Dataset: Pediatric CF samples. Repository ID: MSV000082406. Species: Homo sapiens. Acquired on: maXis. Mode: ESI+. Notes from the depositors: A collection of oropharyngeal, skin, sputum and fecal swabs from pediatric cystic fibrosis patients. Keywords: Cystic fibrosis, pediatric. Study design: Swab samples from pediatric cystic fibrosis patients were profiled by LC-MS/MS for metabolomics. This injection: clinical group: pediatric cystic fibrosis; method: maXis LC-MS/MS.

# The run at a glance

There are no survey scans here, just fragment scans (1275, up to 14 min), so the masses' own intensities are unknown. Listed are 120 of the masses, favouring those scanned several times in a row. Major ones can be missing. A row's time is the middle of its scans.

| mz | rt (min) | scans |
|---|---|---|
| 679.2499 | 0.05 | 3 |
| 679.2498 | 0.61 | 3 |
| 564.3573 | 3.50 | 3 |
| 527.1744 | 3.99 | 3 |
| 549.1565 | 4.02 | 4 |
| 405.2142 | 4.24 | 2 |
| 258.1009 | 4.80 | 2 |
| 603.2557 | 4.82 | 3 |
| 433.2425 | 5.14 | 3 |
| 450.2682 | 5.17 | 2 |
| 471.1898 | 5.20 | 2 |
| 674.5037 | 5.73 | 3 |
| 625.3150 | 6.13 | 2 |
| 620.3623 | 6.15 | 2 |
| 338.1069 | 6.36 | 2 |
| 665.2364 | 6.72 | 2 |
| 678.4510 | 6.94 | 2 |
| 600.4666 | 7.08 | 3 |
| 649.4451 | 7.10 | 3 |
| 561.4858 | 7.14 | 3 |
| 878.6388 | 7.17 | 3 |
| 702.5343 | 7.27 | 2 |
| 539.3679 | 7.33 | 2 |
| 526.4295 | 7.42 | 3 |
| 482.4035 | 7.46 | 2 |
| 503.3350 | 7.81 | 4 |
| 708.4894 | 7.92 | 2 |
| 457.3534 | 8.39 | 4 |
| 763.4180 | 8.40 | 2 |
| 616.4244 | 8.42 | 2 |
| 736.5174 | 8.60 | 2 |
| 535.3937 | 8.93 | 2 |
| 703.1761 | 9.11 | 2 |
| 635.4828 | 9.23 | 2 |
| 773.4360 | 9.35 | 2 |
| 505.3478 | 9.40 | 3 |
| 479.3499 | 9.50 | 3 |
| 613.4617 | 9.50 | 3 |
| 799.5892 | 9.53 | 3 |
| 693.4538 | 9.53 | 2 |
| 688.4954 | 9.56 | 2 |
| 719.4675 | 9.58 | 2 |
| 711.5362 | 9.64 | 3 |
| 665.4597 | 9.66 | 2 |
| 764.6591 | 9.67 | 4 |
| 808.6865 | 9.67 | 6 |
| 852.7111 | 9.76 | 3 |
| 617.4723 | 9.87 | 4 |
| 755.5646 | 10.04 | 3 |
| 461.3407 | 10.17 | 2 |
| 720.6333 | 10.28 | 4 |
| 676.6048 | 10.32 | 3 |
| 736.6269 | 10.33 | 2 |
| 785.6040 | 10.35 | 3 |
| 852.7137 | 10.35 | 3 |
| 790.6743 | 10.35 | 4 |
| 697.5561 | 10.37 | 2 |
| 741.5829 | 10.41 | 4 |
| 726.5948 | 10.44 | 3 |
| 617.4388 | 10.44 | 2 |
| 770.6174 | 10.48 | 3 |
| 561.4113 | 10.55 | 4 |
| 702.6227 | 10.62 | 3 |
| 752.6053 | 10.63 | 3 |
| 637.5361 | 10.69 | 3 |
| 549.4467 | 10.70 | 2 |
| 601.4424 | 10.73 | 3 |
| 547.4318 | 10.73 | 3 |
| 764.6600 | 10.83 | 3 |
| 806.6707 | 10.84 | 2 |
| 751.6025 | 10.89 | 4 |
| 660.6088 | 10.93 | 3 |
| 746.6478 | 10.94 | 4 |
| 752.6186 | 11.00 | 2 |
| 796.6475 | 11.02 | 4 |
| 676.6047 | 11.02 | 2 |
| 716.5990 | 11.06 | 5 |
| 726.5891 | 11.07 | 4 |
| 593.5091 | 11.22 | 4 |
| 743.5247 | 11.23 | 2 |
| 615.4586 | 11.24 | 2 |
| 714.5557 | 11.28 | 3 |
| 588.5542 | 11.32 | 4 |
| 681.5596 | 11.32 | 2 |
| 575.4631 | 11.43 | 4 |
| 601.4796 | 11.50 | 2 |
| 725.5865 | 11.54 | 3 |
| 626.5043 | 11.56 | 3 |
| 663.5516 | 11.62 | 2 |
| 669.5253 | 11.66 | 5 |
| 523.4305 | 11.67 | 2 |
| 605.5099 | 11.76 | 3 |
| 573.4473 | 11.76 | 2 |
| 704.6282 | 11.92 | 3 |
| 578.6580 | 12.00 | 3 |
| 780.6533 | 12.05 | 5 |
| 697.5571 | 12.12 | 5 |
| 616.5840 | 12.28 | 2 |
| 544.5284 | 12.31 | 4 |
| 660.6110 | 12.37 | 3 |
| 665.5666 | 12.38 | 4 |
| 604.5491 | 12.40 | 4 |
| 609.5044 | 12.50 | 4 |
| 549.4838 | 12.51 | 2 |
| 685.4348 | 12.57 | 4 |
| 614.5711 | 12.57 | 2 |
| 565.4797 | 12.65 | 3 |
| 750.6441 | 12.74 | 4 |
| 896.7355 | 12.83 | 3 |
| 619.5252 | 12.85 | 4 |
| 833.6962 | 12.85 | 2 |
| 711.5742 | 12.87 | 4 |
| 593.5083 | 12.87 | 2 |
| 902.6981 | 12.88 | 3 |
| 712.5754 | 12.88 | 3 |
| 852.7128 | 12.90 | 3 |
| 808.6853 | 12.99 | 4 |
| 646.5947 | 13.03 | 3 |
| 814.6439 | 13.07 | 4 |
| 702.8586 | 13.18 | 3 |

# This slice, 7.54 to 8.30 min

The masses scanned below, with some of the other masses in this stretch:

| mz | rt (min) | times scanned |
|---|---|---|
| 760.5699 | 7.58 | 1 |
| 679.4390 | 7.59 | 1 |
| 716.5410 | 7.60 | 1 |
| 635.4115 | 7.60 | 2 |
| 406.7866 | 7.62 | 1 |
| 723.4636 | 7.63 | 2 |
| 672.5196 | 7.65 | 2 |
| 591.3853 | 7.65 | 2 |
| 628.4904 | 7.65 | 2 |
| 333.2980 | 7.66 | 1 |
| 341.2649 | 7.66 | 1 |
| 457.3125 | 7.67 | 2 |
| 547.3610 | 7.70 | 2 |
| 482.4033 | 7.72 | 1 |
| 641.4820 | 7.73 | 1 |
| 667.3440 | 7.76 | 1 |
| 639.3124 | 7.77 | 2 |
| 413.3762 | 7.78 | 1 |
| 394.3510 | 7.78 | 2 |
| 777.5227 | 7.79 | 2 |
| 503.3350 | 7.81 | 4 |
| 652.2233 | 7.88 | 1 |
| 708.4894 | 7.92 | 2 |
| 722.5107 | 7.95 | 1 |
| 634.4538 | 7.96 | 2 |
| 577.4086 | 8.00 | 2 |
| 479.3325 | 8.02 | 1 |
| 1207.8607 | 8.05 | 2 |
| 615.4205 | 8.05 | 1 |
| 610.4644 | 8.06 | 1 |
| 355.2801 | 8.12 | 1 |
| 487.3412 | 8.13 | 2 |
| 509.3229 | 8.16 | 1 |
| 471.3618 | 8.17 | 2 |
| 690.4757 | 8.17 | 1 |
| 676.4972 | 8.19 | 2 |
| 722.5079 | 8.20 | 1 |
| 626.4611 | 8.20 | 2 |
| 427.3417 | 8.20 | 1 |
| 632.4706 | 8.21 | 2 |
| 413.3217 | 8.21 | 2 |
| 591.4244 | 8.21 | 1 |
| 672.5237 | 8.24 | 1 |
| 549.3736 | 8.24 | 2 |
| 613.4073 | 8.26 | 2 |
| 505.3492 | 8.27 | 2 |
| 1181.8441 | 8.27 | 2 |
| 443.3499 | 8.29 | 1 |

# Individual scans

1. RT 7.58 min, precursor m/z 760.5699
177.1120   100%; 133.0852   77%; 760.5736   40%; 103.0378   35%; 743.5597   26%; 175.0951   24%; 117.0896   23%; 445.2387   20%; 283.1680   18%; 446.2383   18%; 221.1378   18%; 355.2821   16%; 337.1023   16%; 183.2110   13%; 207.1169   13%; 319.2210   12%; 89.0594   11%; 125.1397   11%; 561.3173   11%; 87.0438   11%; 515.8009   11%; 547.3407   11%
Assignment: Fragments with one fitting formula: 103.0378 C4H7O3+, 89.0594 C4H9O2+, 87.0438 C4H7O2+.

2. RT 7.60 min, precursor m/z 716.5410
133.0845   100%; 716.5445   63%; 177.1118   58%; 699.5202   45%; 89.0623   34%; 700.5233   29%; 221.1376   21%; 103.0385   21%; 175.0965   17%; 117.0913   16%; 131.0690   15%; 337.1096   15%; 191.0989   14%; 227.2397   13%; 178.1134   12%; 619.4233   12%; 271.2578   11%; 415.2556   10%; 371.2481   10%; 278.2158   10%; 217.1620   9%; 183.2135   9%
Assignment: Fragments with one fitting formula: 117.0913 C6H13O2+, 103.0385 C4H7O3+.

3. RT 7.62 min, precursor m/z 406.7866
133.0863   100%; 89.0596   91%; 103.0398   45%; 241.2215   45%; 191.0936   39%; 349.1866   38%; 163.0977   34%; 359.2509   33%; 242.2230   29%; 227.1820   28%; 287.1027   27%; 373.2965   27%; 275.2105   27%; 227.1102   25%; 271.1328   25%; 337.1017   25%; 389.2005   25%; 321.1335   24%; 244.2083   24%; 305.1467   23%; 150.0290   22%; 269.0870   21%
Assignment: Fragments with one fitting formula: 150.0290 C6H4N3O2+, 133.0863 C6H13O3+, 89.0596 C4H9O2+. Commonly read as 133.0863 (polyethylene glycol unit), 89.0596 (polyethylene glycol unit), though other structures fit.

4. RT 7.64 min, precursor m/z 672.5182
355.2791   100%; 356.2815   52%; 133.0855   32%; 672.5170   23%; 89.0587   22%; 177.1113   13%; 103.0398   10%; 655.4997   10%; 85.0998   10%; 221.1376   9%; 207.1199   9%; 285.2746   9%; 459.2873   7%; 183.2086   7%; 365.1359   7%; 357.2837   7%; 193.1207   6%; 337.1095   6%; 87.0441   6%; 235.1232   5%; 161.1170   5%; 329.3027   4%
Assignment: Fragments with one fitting formula: 133.0855 C6H13O3+, 89.0587 C4H9O2+, 87.0441 C4H7O2+. Commonly read as 133.0855 (polyethylene glycol unit), 89.0587 (polyethylene glycol unit), though other structures fit.

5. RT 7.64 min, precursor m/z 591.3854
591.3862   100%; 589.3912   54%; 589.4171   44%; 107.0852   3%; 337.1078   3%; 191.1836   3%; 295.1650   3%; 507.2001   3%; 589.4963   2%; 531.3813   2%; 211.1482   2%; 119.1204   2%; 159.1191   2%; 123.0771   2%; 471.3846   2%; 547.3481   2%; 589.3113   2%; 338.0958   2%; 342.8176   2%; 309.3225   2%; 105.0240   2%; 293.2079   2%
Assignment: Tentative composition C29H60KO9+. Another ion of the same compound would help confirm this.

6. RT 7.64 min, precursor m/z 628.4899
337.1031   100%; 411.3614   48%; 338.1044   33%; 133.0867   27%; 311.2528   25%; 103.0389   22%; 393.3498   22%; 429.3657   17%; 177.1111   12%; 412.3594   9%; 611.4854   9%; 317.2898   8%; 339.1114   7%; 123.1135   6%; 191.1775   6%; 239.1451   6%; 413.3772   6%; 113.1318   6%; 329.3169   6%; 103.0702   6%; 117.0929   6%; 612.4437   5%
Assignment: Fragments with one fitting formula: 113.1318 C8H17+, 103.0389 C4H7O3+.

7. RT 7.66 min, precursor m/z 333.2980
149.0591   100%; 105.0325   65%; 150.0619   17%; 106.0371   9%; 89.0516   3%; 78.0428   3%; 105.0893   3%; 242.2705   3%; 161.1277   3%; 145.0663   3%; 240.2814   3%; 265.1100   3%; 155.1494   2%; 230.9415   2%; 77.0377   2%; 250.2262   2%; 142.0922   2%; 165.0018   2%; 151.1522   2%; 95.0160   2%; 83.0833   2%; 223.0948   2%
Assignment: Tentative composition C19H41O4+. This scan alone may not settle the call.

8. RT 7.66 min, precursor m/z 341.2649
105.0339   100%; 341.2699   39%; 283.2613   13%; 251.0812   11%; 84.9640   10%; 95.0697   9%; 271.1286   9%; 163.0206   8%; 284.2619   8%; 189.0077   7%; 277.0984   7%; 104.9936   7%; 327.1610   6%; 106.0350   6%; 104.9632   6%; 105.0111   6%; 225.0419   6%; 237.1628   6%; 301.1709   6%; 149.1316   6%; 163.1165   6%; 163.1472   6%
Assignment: Not annotated.

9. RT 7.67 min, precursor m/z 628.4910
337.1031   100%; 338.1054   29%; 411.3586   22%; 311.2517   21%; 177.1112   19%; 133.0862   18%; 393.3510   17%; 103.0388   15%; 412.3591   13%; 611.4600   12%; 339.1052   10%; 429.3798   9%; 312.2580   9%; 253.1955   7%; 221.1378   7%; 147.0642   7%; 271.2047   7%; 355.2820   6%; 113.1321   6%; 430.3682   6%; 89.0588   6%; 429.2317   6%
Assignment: Fragments with one fitting formula: 133.0862 C6H13O3+, 113.1321 C8H17+, 103.0388 C4H7O3+, 89.0588 C4H9O2+. Commonly read as 133.0862 (polyethylene glycol unit), though other structures fit.

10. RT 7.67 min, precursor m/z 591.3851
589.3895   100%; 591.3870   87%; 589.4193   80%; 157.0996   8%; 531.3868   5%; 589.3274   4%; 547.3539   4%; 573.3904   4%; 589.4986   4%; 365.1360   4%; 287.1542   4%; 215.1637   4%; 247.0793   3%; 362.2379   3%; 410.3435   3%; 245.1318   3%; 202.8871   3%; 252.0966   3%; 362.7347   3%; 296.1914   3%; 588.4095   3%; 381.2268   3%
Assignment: Tentative composition C29H60KO9+. Another ion of the same compound would help confirm this. Some main peaks are unassigned, so the spectrum may be mixed.

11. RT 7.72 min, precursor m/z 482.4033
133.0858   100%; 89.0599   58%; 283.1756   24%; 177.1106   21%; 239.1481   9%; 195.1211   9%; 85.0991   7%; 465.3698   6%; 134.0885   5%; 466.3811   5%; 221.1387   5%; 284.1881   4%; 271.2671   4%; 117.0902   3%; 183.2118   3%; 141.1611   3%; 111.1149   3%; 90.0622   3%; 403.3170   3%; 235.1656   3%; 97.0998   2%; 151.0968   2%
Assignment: Likely formula C25H52O7 ([M+NH4]+, ion C25H56NO7+). Confidence 0.83. Likely class: Organooxygen compounds. This scan alone may not settle the call.
Possible structures for C25H52O7 [M+NH4]+ (probability): CCCCCCCCCCCCCOCCOCCOCCOCCOCCOCCO, p=0.22; CCCCCCCCCCCC(C)OCCOCCOCCOCCOCCOCCO (in silico), p=0.06; none of these, p=0.72
Assigned peaks: m/z 239.1481 C10H23O6+; m/z 283.1756 C12H27O7+

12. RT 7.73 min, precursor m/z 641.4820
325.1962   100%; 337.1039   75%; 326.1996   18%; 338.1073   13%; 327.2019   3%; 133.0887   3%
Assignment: Tentative composition C33H69O11+. This scan alone may not settle the call.

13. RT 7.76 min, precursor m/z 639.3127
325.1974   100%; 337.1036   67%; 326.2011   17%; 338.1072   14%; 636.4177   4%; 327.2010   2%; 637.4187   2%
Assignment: Candidate ion formulas, none certain: C34H48NaO10+ 0.19.

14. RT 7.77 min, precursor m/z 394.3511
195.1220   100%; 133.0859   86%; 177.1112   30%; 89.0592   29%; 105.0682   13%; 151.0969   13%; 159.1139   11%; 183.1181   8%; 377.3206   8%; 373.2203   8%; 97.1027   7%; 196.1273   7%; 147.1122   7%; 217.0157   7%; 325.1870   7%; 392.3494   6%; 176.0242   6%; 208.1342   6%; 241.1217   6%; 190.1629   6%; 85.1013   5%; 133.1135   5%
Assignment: Likely formula C21H44O5 ([M+NH4]+, ion C21H48NO5+). Confidence 0.75. Likely class: Organooxygen compounds.
Possible structures for C21H44O5 [M+NH4]+ (probability): 2-[2-[2-(2-tridecoxyethoxy)ethoxy]ethoxy]ethanol, CCCCCCCCCCCCCOCCOCCOCCOCCO, p=0.38; none of these, p=0.62
Assigned peaks: m/z 85.1013 C6H13+; m/z 151.0969 C6H15O4+; m/z 195.1220 C8H19O5+

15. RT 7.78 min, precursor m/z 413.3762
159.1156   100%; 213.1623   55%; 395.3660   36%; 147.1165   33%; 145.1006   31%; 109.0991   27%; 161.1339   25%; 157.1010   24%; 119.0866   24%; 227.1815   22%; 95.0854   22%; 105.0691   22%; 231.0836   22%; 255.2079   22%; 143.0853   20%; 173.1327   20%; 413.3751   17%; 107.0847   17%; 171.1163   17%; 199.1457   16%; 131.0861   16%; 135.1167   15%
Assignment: Composition C29H49O+; not identified further. Confidence 0.99. Likely class: Steroids and steroid derivatives.
Assigned peaks: m/z 95.0854 C7H11+; m/z 105.0691 C8H9+; m/z 107.0847 C8H11+; m/z 131.0861 C10H11+; m/z 135.1167 C10H15+; m/z 143.0853 C11H11+; m/z 145.1006 C11H13+; m/z 147.1165 C11H15+; m/z 157.1010 C12H13+; m/z 159.1156 C12H15+; m/z 171.1163 C13H15+; m/z 173.1327 C13H17+; m/z 213.1623 C16H21+; m/z 395.3660 C29H47+; m/z 413.3751 C29H49O+ precursor

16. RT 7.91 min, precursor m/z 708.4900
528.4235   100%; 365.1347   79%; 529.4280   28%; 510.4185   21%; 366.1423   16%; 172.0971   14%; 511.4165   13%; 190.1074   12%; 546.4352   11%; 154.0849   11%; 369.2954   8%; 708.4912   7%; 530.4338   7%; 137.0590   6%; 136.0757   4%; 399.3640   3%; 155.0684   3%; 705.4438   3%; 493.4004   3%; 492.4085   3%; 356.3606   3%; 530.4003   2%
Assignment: Mass differences fit C6H10O5 to 546.4352. Fragments with one fitting formula: 172.0971 C8H14NO3+.

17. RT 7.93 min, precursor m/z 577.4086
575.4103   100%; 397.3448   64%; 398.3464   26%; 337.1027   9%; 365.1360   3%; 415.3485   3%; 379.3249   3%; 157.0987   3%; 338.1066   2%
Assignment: Tentative composition C34H57O7+. This scan alone may not settle the call. Some main peaks are unassigned, so the spectrum may be mixed.

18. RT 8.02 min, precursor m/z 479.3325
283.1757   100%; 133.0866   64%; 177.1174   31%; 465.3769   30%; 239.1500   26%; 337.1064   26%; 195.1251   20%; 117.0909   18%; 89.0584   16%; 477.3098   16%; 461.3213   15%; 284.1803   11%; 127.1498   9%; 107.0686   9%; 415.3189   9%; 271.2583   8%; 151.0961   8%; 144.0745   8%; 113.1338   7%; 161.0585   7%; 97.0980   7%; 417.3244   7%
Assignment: Mass differences fit H2O to 461.3213. Fragments with one fitting formula: 117.0909 C6H13O2+.

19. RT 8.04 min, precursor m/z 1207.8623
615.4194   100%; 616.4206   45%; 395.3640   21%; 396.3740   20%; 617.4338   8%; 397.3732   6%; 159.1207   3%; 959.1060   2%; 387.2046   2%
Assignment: Tentative composition C70H120NaO14+. Some main peaks are unassigned, so the spectrum may be mixed.

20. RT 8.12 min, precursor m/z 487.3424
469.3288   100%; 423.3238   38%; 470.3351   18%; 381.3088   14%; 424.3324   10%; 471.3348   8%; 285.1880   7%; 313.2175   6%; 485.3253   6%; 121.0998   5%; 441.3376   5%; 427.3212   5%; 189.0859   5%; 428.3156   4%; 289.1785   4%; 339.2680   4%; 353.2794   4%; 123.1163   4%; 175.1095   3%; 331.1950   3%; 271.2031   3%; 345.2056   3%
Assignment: Likely formula C30H46O5 ([M+H]+, ion C30H47O5+). This scan alone may not settle the call. Confidence 0.83.
Assigned peaks: m/z 289.1785 C18H25O3+; m/z 339.2680 C24H35O+; m/z 423.3238 C29H43O2+; m/z 427.3212 C28H43O3+; m/z 469.3288 C30H45O4+

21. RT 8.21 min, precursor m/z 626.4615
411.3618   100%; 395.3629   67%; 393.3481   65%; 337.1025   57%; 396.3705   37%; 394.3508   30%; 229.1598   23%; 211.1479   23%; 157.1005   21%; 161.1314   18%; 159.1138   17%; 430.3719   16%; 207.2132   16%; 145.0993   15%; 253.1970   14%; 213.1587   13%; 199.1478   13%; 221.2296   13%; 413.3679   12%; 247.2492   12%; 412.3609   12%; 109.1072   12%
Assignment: Fragments with one fitting formula: 161.1314 C12H17+, 157.1005 C12H13+.

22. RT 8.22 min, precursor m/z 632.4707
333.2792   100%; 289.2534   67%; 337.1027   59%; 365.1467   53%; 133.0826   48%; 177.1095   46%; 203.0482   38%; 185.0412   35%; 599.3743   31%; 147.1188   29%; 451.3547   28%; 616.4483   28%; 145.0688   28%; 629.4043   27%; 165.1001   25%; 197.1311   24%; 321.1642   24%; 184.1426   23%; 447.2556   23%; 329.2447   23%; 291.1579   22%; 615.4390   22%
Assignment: Unknown.

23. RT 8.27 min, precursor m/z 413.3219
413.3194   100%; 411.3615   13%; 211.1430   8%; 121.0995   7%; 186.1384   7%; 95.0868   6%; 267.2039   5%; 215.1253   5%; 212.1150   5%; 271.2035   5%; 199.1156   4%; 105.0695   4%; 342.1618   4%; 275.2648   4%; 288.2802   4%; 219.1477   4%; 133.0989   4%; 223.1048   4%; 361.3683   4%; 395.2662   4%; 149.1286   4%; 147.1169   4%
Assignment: Fragments with one fitting formula: 147.1169 C11H15+, 105.0695 C8H9+.

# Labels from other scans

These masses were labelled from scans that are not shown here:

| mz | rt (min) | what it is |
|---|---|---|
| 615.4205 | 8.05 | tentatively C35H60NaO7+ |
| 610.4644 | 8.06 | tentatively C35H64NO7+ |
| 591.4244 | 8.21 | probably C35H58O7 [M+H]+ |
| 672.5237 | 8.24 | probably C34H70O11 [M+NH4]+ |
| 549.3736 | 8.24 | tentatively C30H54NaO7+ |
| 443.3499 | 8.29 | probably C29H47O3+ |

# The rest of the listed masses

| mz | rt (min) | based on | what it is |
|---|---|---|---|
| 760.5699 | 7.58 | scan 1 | unknown |
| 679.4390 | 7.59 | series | probably a PEG-type polymer or detergent, in a series with steps of C2H4O |
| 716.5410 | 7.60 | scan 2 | unknown |
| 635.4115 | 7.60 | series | probably a PEG-type polymer or detergent, in a series with steps of C2H4O |
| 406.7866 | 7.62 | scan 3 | unknown |
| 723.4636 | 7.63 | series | probably a PEG-type polymer or detergent, in a series with steps of C2H4O |
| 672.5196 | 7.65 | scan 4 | unknown |
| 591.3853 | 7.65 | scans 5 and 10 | tentatively C29H60KO9+, in a PEG-type series, so probably a contaminant |
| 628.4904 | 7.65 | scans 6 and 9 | unknown |
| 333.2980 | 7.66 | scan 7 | tentatively C19H41O4+ |
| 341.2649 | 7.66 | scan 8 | unknown |
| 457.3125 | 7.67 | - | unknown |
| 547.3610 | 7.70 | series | probably a PEG-type polymer or detergent, in a series with steps of C2H4O |
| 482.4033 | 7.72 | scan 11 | probably C25H52O7 [M+NH4]+, in a PEG-type series, so probably a contaminant |
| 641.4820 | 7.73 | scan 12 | tentatively C33H69O11+ |
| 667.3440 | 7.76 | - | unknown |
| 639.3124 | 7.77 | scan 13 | unknown |
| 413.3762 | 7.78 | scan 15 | C29H49O+ |
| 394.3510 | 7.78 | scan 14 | probably C21H44O5 [M+NH4]+ |
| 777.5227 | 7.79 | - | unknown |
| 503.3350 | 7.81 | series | probably a PEG-type polymer or detergent, in a series with steps of C2H4O |
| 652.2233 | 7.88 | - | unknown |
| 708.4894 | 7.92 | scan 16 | unknown |
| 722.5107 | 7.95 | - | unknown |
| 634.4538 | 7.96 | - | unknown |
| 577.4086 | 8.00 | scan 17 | tentatively C34H57O7+ (the spectrum may be mixed) |
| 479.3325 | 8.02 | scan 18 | unknown |
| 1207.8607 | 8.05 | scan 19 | tentatively C70H120NaO14+ (the spectrum may be mixed) |
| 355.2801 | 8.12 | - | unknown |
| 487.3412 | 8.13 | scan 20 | probably C30H46O5 [M+H]+ |
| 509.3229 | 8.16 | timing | probably [M+Na]+ of the molecule that gives 487.3412 (C30H46O5) |
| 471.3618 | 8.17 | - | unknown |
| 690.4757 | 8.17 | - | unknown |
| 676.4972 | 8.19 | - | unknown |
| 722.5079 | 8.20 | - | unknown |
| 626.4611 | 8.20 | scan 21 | unknown |
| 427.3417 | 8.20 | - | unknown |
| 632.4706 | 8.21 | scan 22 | unknown |
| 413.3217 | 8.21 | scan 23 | unknown |
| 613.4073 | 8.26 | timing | probably [M+Na]+ of the molecule that gives 591.4244 (C35H58O7) |
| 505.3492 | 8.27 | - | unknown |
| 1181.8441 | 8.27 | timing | probably [2M+H]+ of the molecule that gives 591.4244 (C35H58O7) |

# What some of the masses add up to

- At 8.13 min, 2 masses probably come from one molecule, C30H46O5: 487.3412 [M+H]+ and 509.3229 [M+Na]+.
- At 8.21 min, 3 masses probably come from one molecule, C35H58O7: 591.4244 [M+H]+, 613.4073 [M+Na]+ and 1181.8441 [2M+H]+.